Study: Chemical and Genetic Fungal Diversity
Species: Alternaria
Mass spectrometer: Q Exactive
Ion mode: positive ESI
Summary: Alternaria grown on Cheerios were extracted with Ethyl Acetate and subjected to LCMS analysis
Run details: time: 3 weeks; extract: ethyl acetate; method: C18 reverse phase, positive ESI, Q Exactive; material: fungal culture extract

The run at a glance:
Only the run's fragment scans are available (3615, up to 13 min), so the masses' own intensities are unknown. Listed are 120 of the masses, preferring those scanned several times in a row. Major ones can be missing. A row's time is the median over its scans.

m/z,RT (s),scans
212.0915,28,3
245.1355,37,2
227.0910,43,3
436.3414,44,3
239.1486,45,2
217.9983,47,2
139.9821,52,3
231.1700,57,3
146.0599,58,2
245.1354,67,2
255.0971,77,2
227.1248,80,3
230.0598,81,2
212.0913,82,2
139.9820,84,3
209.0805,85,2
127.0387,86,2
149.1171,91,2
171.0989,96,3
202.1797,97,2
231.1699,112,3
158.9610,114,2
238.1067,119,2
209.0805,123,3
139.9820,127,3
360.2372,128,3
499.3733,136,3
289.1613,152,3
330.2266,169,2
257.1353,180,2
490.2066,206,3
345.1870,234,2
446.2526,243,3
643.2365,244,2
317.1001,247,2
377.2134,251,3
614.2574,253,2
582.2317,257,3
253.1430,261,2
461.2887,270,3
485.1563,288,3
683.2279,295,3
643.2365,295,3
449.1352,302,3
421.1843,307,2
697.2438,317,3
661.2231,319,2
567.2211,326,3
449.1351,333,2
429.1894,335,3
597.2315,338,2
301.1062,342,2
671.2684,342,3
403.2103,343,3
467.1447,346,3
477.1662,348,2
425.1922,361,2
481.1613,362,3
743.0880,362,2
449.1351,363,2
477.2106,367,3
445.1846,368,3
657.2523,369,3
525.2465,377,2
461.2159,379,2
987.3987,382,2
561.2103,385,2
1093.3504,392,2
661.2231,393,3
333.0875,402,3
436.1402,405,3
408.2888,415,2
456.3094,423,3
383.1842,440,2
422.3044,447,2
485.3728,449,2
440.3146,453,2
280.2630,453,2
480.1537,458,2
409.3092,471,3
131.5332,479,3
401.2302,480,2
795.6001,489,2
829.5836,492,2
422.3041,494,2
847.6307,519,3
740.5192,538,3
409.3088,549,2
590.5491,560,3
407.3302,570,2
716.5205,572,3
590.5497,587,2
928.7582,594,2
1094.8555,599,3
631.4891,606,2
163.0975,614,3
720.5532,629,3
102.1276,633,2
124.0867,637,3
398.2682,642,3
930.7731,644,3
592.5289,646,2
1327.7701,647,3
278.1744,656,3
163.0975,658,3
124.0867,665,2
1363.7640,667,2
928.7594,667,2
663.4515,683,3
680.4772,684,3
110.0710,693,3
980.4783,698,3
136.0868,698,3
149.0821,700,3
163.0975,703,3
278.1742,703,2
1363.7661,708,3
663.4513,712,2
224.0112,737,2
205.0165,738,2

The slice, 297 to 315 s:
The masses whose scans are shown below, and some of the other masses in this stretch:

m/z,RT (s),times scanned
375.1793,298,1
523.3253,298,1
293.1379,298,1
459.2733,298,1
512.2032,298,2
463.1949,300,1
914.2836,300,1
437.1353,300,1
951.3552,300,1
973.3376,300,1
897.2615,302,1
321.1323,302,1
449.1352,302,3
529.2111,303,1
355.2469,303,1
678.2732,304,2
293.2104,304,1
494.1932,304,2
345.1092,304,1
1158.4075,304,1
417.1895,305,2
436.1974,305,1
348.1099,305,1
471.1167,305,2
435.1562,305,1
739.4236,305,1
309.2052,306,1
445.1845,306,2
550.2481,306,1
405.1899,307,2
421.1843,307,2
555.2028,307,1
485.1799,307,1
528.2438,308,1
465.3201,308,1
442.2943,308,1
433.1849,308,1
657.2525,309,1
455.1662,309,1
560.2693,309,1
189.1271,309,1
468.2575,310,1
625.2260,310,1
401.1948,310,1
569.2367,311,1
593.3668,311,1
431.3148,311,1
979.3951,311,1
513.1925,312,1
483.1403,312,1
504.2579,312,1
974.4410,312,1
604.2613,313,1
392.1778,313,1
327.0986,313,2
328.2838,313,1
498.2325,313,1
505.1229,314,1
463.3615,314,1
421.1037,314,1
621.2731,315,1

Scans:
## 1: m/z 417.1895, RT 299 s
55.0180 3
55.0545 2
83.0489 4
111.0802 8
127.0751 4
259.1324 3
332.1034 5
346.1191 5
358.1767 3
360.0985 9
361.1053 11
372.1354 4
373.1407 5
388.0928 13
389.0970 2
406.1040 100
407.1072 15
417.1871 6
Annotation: The ion is C23H29O7+. This scan alone may not settle the call. Some main peaks are unassigned, so the spectrum may be mixed.

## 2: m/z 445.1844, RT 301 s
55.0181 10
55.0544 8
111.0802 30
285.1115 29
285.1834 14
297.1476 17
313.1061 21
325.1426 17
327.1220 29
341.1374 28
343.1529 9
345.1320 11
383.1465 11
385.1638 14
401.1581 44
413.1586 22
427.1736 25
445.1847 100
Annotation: The ion is C24H29O8+. (p = 1.00).
Peaks: 55.0181: C3H3O+; 55.0544: C4H7+; 111.0802: C7H11O+; 285.1115: C17H17O4+; 285.1834: C19H25O2+; 297.1476: C19H21O3+; 313.1061: C18H17O5+; 325.1426: C20H21O4+; 327.1220: C19H19O5+; 341.1374: C20H21O5+; 343.1529: C20H23O5+; 345.1320: C19H21O6+; 383.1465: C22H23O6+ (loss of C2H6O2); 385.1638: C22H25O6+ (loss of C2H4O2); 401.1581: C22H25O7+ (loss of C2H4O); 413.1586: C23H25O7+ (loss of CH4O); 427.1736: C24H27O7+ (loss of H2O); 445.1847: C24H29O8+ precursor

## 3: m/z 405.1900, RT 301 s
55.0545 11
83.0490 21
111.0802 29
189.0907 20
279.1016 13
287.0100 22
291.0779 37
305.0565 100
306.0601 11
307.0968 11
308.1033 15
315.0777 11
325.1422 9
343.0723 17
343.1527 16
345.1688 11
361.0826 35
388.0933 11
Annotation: Ion C22H29O7+, likely [M+H]+ of C22H28O7; structure open.

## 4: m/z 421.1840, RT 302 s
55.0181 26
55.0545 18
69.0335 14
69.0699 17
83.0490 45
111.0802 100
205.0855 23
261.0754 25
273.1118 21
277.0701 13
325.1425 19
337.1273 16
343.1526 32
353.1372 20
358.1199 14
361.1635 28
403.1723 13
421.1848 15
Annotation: Ion C22H29O8+, likely [M+H]+ of C22H28O8; structure open. (p = 0.70).
Peaks: 55.0181: C3H3O+; 55.0545: C4H7+; 69.0335: C4H5O+; 69.0699: C5H9+; 83.0490: C5H7O+; 111.0802: C7H11O+; 205.0855: C12H13O3+; 261.0754: C14H13O5+; 273.1118: C16H17O4+; 277.0701: C14H13O6+; 325.1425: C20H21O4+; 337.1273: C17H21O7+ (loss of C5H8O); 343.1526: C20H23O5+ (loss of C2H6O3); 353.1372: C21H21O5+; 361.1635: C20H25O6+ (loss of C2H4O2); 421.1848: C22H29O8+ precursor

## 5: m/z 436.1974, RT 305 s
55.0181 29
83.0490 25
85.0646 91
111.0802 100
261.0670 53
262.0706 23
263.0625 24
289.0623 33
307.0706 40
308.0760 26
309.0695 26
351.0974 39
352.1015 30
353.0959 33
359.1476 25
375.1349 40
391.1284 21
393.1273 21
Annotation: Fragments with one fitting formula: 111.0802 C7H11O+, 85.0646 C5H9O+, 83.0490 C5H7O+, 55.0181 C3H3O+. No confident formula. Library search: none.

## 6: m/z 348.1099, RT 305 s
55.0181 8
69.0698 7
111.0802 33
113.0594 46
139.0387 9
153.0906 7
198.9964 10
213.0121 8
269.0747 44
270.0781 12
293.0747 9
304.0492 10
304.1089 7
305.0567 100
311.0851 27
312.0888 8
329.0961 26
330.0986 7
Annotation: Fragments with one fitting formula: 139.0387 C7H7O3+, 113.0594 C6H9O2+, 111.0802 C7H11O+, 69.0698 C5H9+, 55.0181 C3H3O+. No confident formula. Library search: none.

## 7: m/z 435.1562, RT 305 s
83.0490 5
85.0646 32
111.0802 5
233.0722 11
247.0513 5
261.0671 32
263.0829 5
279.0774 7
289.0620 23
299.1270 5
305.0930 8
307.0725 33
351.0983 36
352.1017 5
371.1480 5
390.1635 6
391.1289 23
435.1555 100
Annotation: Likely metal adduct ion. (p = 0.55)

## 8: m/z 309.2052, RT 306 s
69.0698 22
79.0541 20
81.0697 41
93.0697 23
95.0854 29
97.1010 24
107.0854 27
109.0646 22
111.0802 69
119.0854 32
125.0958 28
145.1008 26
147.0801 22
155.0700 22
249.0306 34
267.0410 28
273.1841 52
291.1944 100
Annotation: The ion is C18H29O4+. (p = 0.99).
Peaks: 69.0698: C5H9+; 79.0541: C6H7+; 81.0697: C6H9+; 93.0697: C7H9+; 95.0854: C7H11+; 97.1010: C7H13+; 107.0854: C8H11+; 109.0646: C7H9O+; 111.0802: C7H11O+; 119.0854: C9H11+; 125.0958: C8H13O+; 145.1008: C11H13+; 147.0801: C10H11O+; 155.0700: C8H11O3+; 273.1841: C18H25O2+ (loss of 2 H2O); 291.1944: C18H27O3+ (loss of H2O)

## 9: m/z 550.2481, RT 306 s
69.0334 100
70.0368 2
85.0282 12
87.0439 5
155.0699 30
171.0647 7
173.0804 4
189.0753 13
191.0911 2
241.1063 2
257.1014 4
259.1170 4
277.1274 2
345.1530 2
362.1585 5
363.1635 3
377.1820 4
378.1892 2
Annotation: Ion C24H40NO13+, likely [M+NH4]+ of C24H36O13; structure open. (p = 0.96).
Peaks: 69.0334: C4H5O+; 85.0282: C4H5O2+; 87.0439: C4H7O2+; 155.0699: C8H11O3+; 171.0647: C8H11O4+; 173.0804: C8H13O4+; 189.0753: C8H13O5+; 257.1014: C12H17O6+; 259.1170: C12H19O6+

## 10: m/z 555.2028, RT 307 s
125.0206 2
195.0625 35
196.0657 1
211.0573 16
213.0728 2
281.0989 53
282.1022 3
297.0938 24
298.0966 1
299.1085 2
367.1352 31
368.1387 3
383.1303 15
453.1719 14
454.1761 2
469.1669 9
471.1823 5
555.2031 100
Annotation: Comes out with scan 9, and together they fit one molecule, C24H36O13, as [M+NH4]+ there and [M+Na]+ here. That would make the ion C24H36NaO13+.
Peaks: 125.0206: C4H6NaO3+; 195.0625: C8H12NaO4+; 211.0573: C8H12NaO5+; 213.0728: C8H14NaO5+; 281.0989: C12H18NaO6+; 297.0938: C12H18NaO7+; 299.1085: C12H20NaO7+; 367.1352: C16H24NaO8+; 383.1303: C16H24NaO9+; 453.1719: C20H30NaO10+; 469.1669: C20H30NaO11+ (loss of C4H6O2); 471.1823: C20H32NaO11+ (loss of C4H4O2); 555.2031: C24H36NaO13+ precursor

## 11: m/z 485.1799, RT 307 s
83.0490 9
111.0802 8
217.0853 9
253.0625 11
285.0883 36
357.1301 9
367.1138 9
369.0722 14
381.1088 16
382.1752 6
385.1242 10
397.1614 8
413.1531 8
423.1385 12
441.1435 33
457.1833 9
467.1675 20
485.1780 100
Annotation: The ion is best explained as C20H22FN10O4+.
Peaks: 83.0490: C5H7O+; 111.0802: C7H11O+; 367.1138: C17H15N6O4+; 381.1088: C18H14FN6O3+; 385.1242: C15H15N9O4+•; 413.1531: C17H19N9O4+•; 423.1385: C18H17N9O4+•; 441.1435: C19H18FN8O4+ (loss of CH4N2); 457.1833: C19H22FN10O3+ (loss of CO); 467.1675: C20H20FN10O3+ (loss of H2O); 485.1780: C20H22FN10O4+ precursor

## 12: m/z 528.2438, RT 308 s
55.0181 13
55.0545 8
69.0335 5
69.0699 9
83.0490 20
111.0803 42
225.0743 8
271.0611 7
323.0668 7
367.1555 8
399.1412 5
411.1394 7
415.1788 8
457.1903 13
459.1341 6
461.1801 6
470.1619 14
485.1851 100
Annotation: Fragments with one fitting formula: 111.0803 C7H11O+, 83.0490 C5H7O+, 69.0699 C5H9+, 69.0335 C4H5O+, 55.0545 C4H7+, 55.0181 C3H3O+. No confident formula. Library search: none.

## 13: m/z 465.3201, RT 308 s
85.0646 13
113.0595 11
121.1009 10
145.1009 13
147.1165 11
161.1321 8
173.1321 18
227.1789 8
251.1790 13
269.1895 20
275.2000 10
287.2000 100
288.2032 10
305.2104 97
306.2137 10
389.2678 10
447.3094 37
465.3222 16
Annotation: The ion is C27H45O6+. (p = 1.00). Class: Steroids and steroid derivatives.
Peaks: 85.0646: C5H9O+; 113.0595: C6H9O2+; 121.1009: C9H13+; 145.1009: C11H13+; 147.1165: C11H15+; 161.1321: C12H17+; 173.1321: C13H17+; 227.1789: C17H23+; 251.1790: C19H23+; 275.2000: C18H27O2+; 287.2000: C19H27O2+; 305.2104: C19H29O3+; 389.2678: C24H37O4+ (loss of C3H8O2); 447.3094: C27H43O5+ (loss of H2O); 465.3222: C27H45O6+ precursor

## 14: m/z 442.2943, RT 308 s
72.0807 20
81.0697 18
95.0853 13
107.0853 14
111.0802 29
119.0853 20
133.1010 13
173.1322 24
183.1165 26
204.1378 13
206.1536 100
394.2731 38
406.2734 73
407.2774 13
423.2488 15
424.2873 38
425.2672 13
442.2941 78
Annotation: The ion is C27H40NO4+. (p = 0.98).
Peaks: 72.0807: C4H10N+; 81.0697: C6H9+; 95.0853: C7H11+; 107.0853: C8H11+; 111.0802: C7H11O+; 119.0853: C9H11+; 133.1010: C10H13+; 173.1322: C13H17+; 183.1165: C14H15+; 204.1378: C13H18NO+; 206.1536: C13H20NO+; 394.2731: C26H36NO2+ (loss of CH4O2); 406.2734: C27H36NO2+ (loss of 2 H2O); 425.2672: C27H37O4+ (loss of NH3); 442.2941: C27H40NO4+ precursor

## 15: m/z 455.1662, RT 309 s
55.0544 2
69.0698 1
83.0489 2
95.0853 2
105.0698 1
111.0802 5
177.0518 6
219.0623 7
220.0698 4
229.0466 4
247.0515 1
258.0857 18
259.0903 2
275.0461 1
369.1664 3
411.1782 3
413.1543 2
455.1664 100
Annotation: Ion C23H28NaO8+, likely [M+Na]+ of C23H28O8; structure open. (p = 0.99).
Peaks: 55.0544: C4H7+; 69.0698: C5H9+; 83.0489: C5H7O+; 95.0853: C7H11+; 105.0698: C8H9+; 111.0802: C7H11O+; 177.0518: C8H10NaO3+; 219.0623: C10H12NaO4+; 220.0698: C10H13NaO4+•; 229.0466: C11H10NaO4+; 258.0857: C13H15NaO4+•; 369.1664: C20H26NaO5+ (loss of C3H2O3); 411.1782: C22H28NaO6+ (loss of CO2); 455.1664: C23H28NaO8+ precursor

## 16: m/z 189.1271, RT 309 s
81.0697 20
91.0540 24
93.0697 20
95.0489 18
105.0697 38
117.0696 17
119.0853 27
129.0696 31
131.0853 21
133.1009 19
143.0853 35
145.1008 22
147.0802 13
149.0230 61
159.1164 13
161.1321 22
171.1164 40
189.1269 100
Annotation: The ion is C13H17O+. (p = 1.00).
Peaks: 81.0697: C6H9+; 91.0540: C7H7+ (loss of C6H10O); 93.0697: C7H9+ (loss of C6H8O); 95.0489: C6H7O+ (loss of C7H10); 105.0697: C8H9+ (loss of C5H8O); 117.0696: C9H9+ (loss of C4H8O); 119.0853: C9H11+ (loss of C4H6O); 129.0696: C10H9+ (loss of C3H8O); 131.0853: C10H11+ (loss of C3H6O); 133.1009: C10H13+ (loss of C3H4O); 143.0853: C11H11+ (loss of C2H6O); 145.1008: C11H13+ (loss of C2H4O); 147.0802: C10H11O+ (loss of C3H6); 159.1164: C12H15+ (loss of CH2O); 161.1321: C12H17+ (loss of CO); 171.1164: C13H15+ (loss of H2O); 189.1269: C13H17O+ precursor

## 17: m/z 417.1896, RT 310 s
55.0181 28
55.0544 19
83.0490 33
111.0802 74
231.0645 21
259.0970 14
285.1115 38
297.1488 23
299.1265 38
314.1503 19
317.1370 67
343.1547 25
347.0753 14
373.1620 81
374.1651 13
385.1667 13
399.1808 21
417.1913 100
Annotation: Ion C23H29O7+, likely [M+H]+ of C23H28O7; structure open. (p = 0.94).
Peaks: 55.0181: C3H3O+; 55.0544: C4H7+; 83.0490: C5H7O+; 111.0802: C7H11O+; 231.0645: C13H11O4+; 259.0970: C15H15O4+; 285.1115: C17H17O4+; 297.1488: C19H21O3+; 299.1265: C18H19O4+; 314.1503: C19H22O4+•; 317.1370: C18H21O5+; 343.1547: C20H23O5+ (loss of C3H6O2); 399.1808: C23H27O6+ (loss of H2O); 417.1913: C23H29O7+ precursor

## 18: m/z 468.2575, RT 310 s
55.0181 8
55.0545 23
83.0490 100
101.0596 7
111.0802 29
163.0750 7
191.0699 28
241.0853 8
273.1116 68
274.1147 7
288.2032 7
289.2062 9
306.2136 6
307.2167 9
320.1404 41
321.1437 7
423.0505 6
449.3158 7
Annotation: Ion C24H38NO8+, likely [M+NH4]+ of C24H34O8; structure open. (p = 0.98).
Peaks: 55.0181: C3H3O+; 55.0545: C4H7+; 83.0490: C5H7O+; 101.0596: C5H9O2+; 111.0802: C7H11O+; 163.0750: C10H11O2+; 191.0699: C11H11O3+; 241.0853: C15H13O3+; 320.1404: C21H20O3+•

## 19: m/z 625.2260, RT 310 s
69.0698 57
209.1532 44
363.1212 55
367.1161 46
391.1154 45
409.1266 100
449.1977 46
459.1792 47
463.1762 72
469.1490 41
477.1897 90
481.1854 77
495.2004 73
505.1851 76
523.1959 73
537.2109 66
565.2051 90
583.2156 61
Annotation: Ion C33H37O12+, likely [M+H]+ of C33H36O12; structure open. (p = 0.84).
Peaks: 69.0698: C5H9+; 209.1532: C13H21O2+; 363.1212: C22H19O5+; 367.1161: C21H19O6+; 391.1154: C23H19O6+; 409.1266: C23H21O7+; 459.1792: C28H27O6+; 463.1762: C27H27O7+; 469.1490: C25H25O9+; 477.1897: C28H29O7+; 481.1854: C27H29O8+; 495.2004: C28H31O8+; 505.1851: C29H29O8+; 523.1959: C29H31O9+; 537.2109: C30H33O9+ (loss of C3H4O3); 565.2051: C31H33O10+ (loss of C2H4O2); 583.2156: C31H35O11+ (loss of C2H2O)

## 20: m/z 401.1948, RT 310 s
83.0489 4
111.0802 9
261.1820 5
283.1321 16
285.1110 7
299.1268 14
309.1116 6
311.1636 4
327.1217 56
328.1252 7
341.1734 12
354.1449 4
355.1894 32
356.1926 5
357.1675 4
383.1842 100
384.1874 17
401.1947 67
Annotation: The ion is C23H29O6+. (p = 1.00).
Peaks: 111.0802: C7H11O+; 283.1321: C18H19O3+; 285.1110: C17H17O4+; 299.1268: C18H19O4+; 327.1217: C19H19O5+ (loss of C4H10O); 341.1734: C21H25O4+ (loss of C2H4O2); 355.1894: C22H27O4+ (loss of CH2O2); 357.1675: C21H25O5+ (loss of C2H4O); 383.1842: C23H27O5+ (loss of H2O); 401.1947: C23H29O6+ precursor

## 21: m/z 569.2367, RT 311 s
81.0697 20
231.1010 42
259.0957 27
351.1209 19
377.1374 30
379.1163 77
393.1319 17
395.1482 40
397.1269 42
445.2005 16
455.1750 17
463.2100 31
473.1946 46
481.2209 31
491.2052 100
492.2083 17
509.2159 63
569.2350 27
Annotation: The ion is C31H37O10+. (p = 0.96).
Peaks: 81.0697: C6H9+; 231.1010: C14H15O3+; 259.0957: C15H15O4+; 351.1209: C21H19O5+; 377.1374: C23H21O5+; 379.1163: C22H19O6+; 393.1319: C23H21O6+; 395.1482: C23H23O6+; 397.1269: C22H21O7+; 445.2005: C28H29O5+; 463.2100: C28H31O6+; 473.1946: C29H29O6+; 481.2209: C28H33O7+ (loss of C3H4O3); 491.2052: C29H31O7+ (loss of C2H6O3); 509.2159: C29H33O8+ (loss of C2H4O2); 569.2350: C31H37O10+ precursor

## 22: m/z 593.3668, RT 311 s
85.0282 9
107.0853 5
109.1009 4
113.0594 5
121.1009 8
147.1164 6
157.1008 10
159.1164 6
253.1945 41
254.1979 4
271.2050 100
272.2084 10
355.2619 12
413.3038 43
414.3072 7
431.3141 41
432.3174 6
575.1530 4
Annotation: Ion C33H53O9+, likely [M+H]+ of C33H52O9; structure open. (p = 0.93).
Peaks: 85.0282: C4H5O2+; 107.0853: C8H11+; 109.1009: C8H13+; 113.0594: C6H9O2+; 121.1009: C9H13+; 147.1164: C11H15+; 157.1008: C12H13+; 159.1164: C12H15+; 253.1945: C19H25+; 271.2050: C19H27O+; 355.2619: C24H35O2+; 413.3038: C27H41O3+; 431.3141: C27H43O4+

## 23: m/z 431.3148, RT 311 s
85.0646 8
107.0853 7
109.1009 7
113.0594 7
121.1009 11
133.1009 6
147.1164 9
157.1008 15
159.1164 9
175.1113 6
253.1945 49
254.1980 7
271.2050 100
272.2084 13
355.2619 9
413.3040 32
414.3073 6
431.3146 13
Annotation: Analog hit: diosgenin | CC1CCC2(OC1)OC1CC3C4CC=C5CC(O)CCC5(C)C4CCC3(C)C1C2C | [M+H]+ | delta +15.9949 | +O. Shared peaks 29, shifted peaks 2. Ion C27H43O4+, neutral C27H42O4. Most simply an extra oxygen (hydroxylated or oxidized form), position undetermined. Treat the relationship as a lead only.
Peaks: 107.0853: C8H11+; 109.1009: C8H13+; 121.1009: C9H13+; 133.1009: C10H13+; 147.1164: C11H15+; 157.1008: C12H13+; 159.1164: C12H15+; 175.1113: C12H15O+; 253.1945: C19H25+; 271.2050: C19H27O+; 431.3146: C27H43O4+ precursor

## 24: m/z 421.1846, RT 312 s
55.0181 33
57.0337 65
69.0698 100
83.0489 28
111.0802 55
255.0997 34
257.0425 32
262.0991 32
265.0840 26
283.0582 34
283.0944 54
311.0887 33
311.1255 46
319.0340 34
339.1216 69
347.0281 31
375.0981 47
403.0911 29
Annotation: The ion is C22H29O8+.

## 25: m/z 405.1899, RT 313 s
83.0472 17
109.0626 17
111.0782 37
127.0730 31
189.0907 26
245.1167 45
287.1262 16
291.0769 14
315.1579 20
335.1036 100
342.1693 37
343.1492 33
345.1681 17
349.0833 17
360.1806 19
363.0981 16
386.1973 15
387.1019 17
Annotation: Ion formula probably C22H29O7+. Some main peaks are unassigned, so the spectrum may be mixed.

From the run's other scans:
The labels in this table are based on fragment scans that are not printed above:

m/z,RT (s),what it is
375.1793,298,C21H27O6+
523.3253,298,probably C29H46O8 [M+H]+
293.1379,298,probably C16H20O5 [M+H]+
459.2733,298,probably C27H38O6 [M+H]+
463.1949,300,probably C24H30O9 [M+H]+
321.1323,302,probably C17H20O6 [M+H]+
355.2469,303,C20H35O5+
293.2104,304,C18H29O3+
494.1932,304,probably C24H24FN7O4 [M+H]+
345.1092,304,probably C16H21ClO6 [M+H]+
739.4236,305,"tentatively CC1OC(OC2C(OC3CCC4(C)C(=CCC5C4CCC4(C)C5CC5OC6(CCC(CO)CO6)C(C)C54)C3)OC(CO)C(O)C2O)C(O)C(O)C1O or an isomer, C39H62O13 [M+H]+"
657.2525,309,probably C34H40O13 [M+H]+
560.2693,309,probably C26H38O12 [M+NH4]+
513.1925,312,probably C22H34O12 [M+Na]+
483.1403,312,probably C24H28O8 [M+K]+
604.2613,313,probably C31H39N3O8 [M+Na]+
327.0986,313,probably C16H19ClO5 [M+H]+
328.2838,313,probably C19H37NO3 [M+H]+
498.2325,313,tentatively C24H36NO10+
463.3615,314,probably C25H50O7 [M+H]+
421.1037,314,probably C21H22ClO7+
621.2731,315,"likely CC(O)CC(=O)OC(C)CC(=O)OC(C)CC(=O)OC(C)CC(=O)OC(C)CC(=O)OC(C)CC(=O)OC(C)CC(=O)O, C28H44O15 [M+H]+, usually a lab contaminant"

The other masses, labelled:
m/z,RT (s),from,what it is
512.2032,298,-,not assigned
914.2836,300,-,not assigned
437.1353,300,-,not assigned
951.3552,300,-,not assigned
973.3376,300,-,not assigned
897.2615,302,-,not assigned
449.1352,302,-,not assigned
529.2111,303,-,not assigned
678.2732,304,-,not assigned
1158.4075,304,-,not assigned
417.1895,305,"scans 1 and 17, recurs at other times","probably C23H28O7 [M+H]+ (perhaps background, or a peak's tail)"
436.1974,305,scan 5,not assigned
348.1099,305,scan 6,not assigned
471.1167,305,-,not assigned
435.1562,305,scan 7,probably a metal adduct ion
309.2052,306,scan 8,C18H29O4+
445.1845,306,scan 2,C24H29O8+
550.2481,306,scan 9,probably C24H36O13 [M+NH4]+
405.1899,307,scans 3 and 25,probably C22H28O7 [M+H]+
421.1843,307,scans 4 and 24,probably C22H28O8 [M+H]+
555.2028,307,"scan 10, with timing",probably [M+Na]+ of the molecule that gives 550.2481 (C24H36O13)
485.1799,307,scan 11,C20H22FN10O4+
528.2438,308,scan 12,not assigned
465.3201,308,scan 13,C27H45O6+
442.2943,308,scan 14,C27H40NO4+
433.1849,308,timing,probably [M+H]+ of the molecule that gives 455.1662 (C23H28O8)
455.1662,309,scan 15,probably C23H28O8 [M+Na]+
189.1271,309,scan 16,C13H17O+
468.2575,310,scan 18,probably C24H34O8 [M+NH4]+
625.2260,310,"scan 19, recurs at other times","probably C33H36O12 [M+H]+ (perhaps background, or a peak's tail)"
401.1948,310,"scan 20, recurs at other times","C23H29O6+ (perhaps background, or a peak's tail)"
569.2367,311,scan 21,C31H37O10+
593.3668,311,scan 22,probably C33H52O9 [M+H]+
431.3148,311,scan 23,probably C27H42O4 [M+H]+
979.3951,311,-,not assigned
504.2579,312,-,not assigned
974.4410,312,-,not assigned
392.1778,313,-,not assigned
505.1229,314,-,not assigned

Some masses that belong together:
- At 306 s, 2 masses probably come from one molecule, C24H36O13: 550.2481 [M+NH4]+ and 555.2028 [M+Na]+.
- At 309 s, 2 masses probably come from one molecule, C23H28O8: 455.1662 [M+Na]+ and 433.1849 [M+H]+.